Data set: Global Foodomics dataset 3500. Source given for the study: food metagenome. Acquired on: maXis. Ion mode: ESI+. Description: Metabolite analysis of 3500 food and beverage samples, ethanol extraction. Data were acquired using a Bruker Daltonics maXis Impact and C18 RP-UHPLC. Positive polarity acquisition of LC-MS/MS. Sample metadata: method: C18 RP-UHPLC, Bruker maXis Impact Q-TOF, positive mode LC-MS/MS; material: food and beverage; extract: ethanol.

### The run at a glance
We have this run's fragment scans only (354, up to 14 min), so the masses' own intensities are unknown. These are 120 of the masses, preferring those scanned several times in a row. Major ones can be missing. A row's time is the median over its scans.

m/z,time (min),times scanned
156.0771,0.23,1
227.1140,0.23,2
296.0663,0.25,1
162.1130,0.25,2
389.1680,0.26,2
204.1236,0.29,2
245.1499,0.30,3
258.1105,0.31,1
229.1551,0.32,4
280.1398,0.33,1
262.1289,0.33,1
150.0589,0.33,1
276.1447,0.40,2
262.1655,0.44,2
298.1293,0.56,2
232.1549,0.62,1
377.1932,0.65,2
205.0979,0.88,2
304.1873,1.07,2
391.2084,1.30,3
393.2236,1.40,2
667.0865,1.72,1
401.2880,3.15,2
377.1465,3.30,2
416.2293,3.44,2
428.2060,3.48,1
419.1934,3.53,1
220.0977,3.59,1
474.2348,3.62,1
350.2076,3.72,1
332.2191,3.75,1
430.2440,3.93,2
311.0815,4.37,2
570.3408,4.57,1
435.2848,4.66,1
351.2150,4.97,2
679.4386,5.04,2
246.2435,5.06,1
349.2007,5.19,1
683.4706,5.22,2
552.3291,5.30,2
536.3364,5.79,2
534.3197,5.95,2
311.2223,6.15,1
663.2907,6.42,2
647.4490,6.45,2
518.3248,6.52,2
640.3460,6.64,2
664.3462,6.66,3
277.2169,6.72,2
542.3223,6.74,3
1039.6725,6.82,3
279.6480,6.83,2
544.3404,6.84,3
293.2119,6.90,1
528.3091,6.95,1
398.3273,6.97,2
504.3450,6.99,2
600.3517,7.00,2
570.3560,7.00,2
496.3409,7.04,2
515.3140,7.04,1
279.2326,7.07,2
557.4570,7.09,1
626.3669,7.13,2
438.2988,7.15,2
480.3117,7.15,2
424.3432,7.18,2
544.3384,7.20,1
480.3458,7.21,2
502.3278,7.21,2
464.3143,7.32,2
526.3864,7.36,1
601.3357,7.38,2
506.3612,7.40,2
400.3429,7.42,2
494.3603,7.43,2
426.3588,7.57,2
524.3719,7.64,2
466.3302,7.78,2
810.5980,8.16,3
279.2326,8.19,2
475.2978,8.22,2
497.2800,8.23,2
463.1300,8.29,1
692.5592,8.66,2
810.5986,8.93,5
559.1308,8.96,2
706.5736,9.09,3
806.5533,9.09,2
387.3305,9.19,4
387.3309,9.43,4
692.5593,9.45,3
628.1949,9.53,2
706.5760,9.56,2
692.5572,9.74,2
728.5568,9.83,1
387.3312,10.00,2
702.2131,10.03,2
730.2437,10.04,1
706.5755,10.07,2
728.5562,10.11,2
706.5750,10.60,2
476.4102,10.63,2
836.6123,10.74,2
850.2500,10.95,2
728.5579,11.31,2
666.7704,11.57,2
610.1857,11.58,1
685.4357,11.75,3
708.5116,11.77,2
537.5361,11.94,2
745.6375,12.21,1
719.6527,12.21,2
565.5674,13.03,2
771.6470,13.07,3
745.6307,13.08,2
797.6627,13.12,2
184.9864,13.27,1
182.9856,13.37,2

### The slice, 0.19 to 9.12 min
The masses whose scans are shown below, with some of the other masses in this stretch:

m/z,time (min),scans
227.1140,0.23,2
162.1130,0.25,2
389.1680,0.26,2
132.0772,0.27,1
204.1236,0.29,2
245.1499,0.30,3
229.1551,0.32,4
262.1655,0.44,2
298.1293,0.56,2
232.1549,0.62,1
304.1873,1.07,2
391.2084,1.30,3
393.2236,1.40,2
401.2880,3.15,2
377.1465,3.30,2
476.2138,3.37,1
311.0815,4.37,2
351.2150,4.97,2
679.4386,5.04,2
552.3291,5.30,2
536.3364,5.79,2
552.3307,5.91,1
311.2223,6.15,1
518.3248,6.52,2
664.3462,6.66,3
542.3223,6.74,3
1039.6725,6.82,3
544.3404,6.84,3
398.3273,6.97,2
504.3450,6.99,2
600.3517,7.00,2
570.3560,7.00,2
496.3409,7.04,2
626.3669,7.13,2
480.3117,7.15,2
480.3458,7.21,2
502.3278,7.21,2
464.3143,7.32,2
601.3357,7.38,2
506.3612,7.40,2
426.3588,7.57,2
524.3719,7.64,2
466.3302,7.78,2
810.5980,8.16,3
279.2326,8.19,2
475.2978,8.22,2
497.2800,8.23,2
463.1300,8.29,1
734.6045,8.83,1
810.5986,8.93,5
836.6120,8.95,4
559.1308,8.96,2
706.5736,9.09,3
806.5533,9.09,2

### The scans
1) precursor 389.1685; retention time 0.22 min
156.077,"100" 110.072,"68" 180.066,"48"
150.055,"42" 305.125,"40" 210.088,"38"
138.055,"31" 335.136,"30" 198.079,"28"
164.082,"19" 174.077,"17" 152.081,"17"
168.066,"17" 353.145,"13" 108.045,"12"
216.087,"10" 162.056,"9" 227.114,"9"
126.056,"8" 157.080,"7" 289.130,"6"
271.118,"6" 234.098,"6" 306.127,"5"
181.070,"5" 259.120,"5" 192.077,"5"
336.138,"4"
C15H25N4O8+; most likely C15H24N4O8 as [M+H]+. No structure assigned. Confidence 0.99. Likely class: Peptidomimetics.
Peaks:
335.136 = C15H19N4O5+ (loss of 3 H2O)
305.125 = C13H21O8+ (loss of C2H4N4)
289.130 = C13H21O7+
271.118 = C13H19O6+
227.114 = C8H19O7+
216.087 = C9H14NO5+
210.088 = C9H12N3O3+
198.079 = C12H10N2O+•
192.077 = C9H10N3O2+
180.066 = C9H10NO3+
174.077 = C7H12NO4+
168.066 = C8H10NO3+
164.082 = C8H10N3O+
162.056 = C9H8NO2+
156.077 = C6H10N3O2+
150.055 = C8H8NO2+
138.055 = C7H8NO2+
126.056 = C6H8NO2+
110.072 = C5H8N3+
108.045 = C6H6NO+
Chance of each structure for C15H24N4O8 [M+H]+:
O=C(CCNCC(=O)C(O)C(O)C(O)CO)NC(Cc1cnc[nH]1)C(=O)O (in silico): 17%
O=C(CCNCC1(O)OC(CO)C(O)C1O)NC(Cc1cnc[nH]1)C(=O)O (in silico): 3%
not listed: 80%

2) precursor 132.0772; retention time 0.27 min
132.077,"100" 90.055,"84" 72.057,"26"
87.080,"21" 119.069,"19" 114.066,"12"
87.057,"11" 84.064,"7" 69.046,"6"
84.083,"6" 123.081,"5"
Composition C4H10N3O2+; not identified further. Confidence 1.00.
Peaks:
132.077 = C4H10N3O2+ precursor
114.066 = C4H8N3O+ (loss of H2O)
90.055 = C3H8NO2+ (loss of CH2N2)
69.046 = C3H5N2+ (loss of CH5NO2)

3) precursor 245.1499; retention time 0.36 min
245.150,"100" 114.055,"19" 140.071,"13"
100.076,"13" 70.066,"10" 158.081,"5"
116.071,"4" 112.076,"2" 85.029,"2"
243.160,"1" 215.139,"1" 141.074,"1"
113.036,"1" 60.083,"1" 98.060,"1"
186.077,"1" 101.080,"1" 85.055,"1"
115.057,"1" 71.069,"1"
C11H21N2O4+; most likely C11H21N2O4 as [M]+. No structure assigned. Confidence 0.93. Likely class: Carboxylic acids and derivatives.
Peaks:
245.150 = C11H21N2O4+ precursor
158.081 = C7H12NO3+ (loss of C4H9NO)
140.071 = C7H10NO2+
116.071 = C5H10NO2+
114.055 = C5H8NO2+
113.036 = C4H5N2O2+
112.076 = C6H10NO+
100.076 = C5H10NO+
98.060 = C5H8NO+
85.029 = C4H5O2+
70.066 = C4H8N+
Chance of each structure for C11H21N2O4 [M]+:
C[N+](C)(C)C(CO)C(=O)N1CCCC1C(=O)O (in silico): 18%
not listed: 82%

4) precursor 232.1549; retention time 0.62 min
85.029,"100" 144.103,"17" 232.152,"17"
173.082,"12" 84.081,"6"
Composition C11H22NO4+; not identified further. Confidence 1.00.
Peaks:
173.082 = C8H13O4+ (loss of C3H9N)
144.103 = C7H14NO2+ (loss of C4H8O2)
85.029 = C4H5O2+
84.081 = C5H10N+

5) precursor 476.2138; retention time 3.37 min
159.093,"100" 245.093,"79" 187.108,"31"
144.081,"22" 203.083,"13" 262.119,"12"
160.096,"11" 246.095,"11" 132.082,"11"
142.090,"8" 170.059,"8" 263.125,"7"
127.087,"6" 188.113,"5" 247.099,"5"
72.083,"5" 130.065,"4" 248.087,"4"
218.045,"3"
Low-mass fragments fit 159.093 C10H11N2+, 144.081 C10H10N+, 132.082 C9H10N+, 127.087 C6H11N2O+. Possible markers: 159.093 (tryptophan immonium).

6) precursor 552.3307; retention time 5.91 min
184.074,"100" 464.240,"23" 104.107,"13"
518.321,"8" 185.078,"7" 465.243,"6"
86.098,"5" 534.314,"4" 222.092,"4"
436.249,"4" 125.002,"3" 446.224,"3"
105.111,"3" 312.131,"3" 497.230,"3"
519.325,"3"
Composition C26H51NO9P+; not identified further. This ion alone may not settle the call. Confidence 0.93.
Peaks:
222.092 = C15H12NO+
104.107 = C5H14NO+

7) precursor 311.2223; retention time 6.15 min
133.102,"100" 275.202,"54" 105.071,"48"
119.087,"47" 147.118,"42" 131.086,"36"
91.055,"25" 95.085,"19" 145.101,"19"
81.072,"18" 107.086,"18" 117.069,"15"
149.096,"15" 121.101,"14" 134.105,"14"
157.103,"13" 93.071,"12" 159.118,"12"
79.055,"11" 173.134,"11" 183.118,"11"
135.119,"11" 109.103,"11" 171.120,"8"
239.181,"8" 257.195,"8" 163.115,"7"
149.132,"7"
Composition C18H31O4+; not identified further. Confidence 1.00.
Peaks:
275.202 = C18H27O2+ (loss of 2 H2O)
239.181 = C18H23+
159.118 = C12H15+
157.103 = C12H13+
147.118 = C11H15+
133.102 = C10H13+
131.086 = C10H11+
121.101 = C9H13+
119.087 = C9H11+
107.086 = C8H11+
105.071 = C8H9+
93.071 = C7H9+
91.055 = C7H7+
79.055 = C6H7+

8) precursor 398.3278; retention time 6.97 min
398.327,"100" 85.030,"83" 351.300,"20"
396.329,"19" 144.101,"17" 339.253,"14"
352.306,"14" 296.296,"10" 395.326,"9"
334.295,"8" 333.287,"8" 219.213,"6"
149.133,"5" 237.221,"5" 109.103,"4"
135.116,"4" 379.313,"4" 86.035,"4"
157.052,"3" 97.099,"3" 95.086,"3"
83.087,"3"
Composition C23H44NO4+; not identified further. Confidence 0.99. Likely class: Fatty Acyls.
Peaks:
398.327 = C23H44NO4+ precursor
296.296 = C19H38NO+
219.213 = C16H27+
149.133 = C11H17+
109.103 = C8H13+
85.030 = C4H5O2+

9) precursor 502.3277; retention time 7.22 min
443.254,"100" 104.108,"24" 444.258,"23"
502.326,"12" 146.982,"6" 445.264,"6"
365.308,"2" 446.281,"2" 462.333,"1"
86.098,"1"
Composition C24H50NNaO6P+; not identified further.

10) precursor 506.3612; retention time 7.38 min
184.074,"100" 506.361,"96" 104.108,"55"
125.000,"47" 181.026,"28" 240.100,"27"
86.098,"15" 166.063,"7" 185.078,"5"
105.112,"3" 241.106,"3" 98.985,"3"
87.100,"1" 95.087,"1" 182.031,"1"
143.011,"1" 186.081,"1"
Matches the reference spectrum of LPC O-18:2: C26H52NO6P, ion [M+H]+.
Peaks:
506.361 = C26H53NO6P+ precursor
240.100 = C8H19NO5P+
181.026 = C5H10O5P+
125.000 = C2H6O4P+
104.108 = C5H14NO+
98.985 = H4O4P+
95.087 = C7H11+
86.098 = C5H12N+

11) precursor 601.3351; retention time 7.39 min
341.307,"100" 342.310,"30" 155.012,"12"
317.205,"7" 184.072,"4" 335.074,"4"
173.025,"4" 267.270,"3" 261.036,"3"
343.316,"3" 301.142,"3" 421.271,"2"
Probably LPI 18:0, C27H53O12P, as [M+H]+. Confidence 0.78.
Peaks:
341.307 = C21H41O3+
155.012 = C3H8O5P+

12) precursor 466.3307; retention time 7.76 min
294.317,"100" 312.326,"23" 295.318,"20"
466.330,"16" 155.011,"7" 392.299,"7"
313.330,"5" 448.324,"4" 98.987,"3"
A weak lead: LPE O-18:1, C23H48NO6P, [M+H]+. This ion alone may not settle the call. Confidence 0.64.
Peaks:
466.330 = C23H49NO6P+ precursor
294.317 = C20H40N+
155.011 = C3H8O5P+

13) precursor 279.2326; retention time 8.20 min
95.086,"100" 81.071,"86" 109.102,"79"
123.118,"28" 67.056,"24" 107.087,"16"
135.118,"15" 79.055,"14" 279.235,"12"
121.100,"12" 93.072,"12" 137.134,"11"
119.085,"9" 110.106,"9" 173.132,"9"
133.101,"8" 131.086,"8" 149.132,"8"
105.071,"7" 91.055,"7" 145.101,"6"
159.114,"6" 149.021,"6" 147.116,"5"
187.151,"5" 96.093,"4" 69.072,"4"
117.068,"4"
Probably FA 18:3, C18H30O2, as [M+H]+. Confidence 0.82.
Peaks:
279.235 = C18H31O2+ precursor
135.118 = C10H15+
133.101 = C10H13+
131.086 = C10H11+
123.118 = C9H15+
109.102 = C8H13+
105.071 = C8H9+
95.086 = C7H11+
91.055 = C7H7+
81.071 = C6H9+
79.055 = C6H7+
67.056 = C5H7+

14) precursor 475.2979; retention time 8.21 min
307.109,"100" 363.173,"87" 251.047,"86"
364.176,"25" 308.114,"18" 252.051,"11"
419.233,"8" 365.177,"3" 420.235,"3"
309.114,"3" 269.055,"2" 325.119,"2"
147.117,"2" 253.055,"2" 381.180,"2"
Ion formula probably C28H44O4P+. A better scan would help confirm this.

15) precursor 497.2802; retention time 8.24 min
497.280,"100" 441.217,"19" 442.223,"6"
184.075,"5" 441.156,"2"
Composition C28H43NaO4P+; not identified further. This ion alone may not settle the call.

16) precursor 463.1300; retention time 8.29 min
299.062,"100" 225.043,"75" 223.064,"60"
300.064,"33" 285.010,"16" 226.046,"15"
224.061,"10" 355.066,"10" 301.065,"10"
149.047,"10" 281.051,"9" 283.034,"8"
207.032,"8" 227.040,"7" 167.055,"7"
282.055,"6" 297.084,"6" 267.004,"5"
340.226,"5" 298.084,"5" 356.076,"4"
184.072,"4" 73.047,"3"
Reads as siloxane background ion. Confidence 0.92.

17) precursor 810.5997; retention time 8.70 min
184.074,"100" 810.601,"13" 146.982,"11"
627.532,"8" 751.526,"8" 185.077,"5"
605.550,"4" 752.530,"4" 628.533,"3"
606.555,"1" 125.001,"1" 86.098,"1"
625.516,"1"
C46H85NO8P+; most likely C46H84NO8P as [M+H]+. No structure assigned. Confidence 0.89.

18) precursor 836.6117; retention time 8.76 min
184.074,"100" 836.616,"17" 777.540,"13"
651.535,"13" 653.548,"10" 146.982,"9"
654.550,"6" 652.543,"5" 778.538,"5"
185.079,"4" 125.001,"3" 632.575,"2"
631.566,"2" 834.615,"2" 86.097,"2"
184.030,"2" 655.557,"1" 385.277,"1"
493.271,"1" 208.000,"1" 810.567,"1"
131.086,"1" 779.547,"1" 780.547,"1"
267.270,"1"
A weak lead: PC 40:6, C48H84NO8P, [M+H]+. What was isolated is the M+2 isotope of that ion. Confidence 0.65.

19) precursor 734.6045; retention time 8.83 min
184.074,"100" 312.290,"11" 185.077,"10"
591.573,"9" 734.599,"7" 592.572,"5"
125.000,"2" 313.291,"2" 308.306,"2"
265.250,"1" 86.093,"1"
ether phosphatidylcholine; PC O-33:0; C41H84NO7P; [M+H]+. Sum composition; the individual chains are not resolved.
Peaks:
592.572 = C38H74NO3+
591.573 = C39H75O3+

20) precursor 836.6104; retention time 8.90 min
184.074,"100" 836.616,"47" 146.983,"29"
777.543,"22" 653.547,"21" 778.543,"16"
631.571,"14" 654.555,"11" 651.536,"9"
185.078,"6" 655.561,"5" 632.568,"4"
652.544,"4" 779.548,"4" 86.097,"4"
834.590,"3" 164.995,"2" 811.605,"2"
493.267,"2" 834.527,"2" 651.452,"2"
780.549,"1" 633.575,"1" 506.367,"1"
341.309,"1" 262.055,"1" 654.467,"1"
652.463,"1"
A weak lead: PC 40:6, C48H84NO8P, [M+H]+. What was isolated is the M+2 isotope of that ion. Confidence 0.67.

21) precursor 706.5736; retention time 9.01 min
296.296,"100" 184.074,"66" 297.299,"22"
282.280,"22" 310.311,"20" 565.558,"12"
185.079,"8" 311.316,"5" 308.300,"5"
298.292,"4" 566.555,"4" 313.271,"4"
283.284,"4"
The ion is best explained as C39H81NO7P+.
Peaks:
566.555 = C36H72NO3+
565.558 = C37H73O3+
310.311 = C20H40NO+
296.296 = C19H38NO+

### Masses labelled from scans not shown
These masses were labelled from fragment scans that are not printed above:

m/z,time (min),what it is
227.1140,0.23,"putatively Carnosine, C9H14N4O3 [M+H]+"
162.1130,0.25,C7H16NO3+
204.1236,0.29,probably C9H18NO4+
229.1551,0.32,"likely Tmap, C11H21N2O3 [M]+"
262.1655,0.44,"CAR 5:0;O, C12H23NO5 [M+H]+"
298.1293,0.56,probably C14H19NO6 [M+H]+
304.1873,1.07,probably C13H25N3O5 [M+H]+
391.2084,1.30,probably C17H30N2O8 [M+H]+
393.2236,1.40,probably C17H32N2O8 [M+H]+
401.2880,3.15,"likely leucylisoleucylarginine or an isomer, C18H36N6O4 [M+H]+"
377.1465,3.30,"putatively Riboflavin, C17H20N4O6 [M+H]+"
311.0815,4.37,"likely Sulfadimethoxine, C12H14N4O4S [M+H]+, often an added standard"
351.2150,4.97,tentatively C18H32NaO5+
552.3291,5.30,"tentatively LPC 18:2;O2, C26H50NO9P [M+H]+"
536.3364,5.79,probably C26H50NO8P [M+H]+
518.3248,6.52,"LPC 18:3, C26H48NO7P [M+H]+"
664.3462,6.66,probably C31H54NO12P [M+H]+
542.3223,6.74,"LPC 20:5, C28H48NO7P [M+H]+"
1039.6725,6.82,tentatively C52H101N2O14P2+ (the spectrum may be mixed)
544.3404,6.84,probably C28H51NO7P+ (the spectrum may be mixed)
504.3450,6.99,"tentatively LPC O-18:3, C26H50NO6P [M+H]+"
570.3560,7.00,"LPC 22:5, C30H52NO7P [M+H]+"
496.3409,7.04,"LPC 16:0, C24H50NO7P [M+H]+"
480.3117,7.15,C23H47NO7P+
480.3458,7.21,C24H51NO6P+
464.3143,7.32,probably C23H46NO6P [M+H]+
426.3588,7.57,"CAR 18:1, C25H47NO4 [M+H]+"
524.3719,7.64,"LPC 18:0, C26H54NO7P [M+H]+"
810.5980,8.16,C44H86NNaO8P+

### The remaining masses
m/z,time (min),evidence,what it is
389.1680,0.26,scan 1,probably C15H24N4O8 [M+H]+
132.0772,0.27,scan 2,C4H10N3O2+
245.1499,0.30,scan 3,probably C11H21N2O4 [M]+
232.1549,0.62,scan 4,C11H22NO4+
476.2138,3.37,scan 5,not assigned
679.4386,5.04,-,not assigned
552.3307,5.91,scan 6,probably C26H51NO9P+
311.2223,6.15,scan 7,C18H31O4+
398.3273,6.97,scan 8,C23H44NO4+
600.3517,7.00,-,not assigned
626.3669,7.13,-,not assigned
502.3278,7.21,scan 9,probably C24H50NNaO6P+
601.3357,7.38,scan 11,"likely LPI 18:0, C27H53O12P [M+H]+"
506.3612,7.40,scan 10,"putatively LPC O-18:2, C26H52NO6P [M+H]+"
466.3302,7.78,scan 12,"tentatively LPE O-18:1, C23H48NO6P [M+H]+"
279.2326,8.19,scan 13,"likely FA 18:3, C18H30O2 [M+H]+"
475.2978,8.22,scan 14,tentatively C28H44O4P+
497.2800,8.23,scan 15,probably C28H43NaO4P+
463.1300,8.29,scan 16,probably a siloxane background ion
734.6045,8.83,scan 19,"PC O-33:0, C41H84NO7P [M+H]+"
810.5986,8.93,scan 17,probably C46H84NO8P [M+H]+
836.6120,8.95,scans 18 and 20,perhaps an isotope peak of C48H85NO8P+
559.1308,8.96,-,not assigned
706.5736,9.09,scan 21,C39H81NO7P+
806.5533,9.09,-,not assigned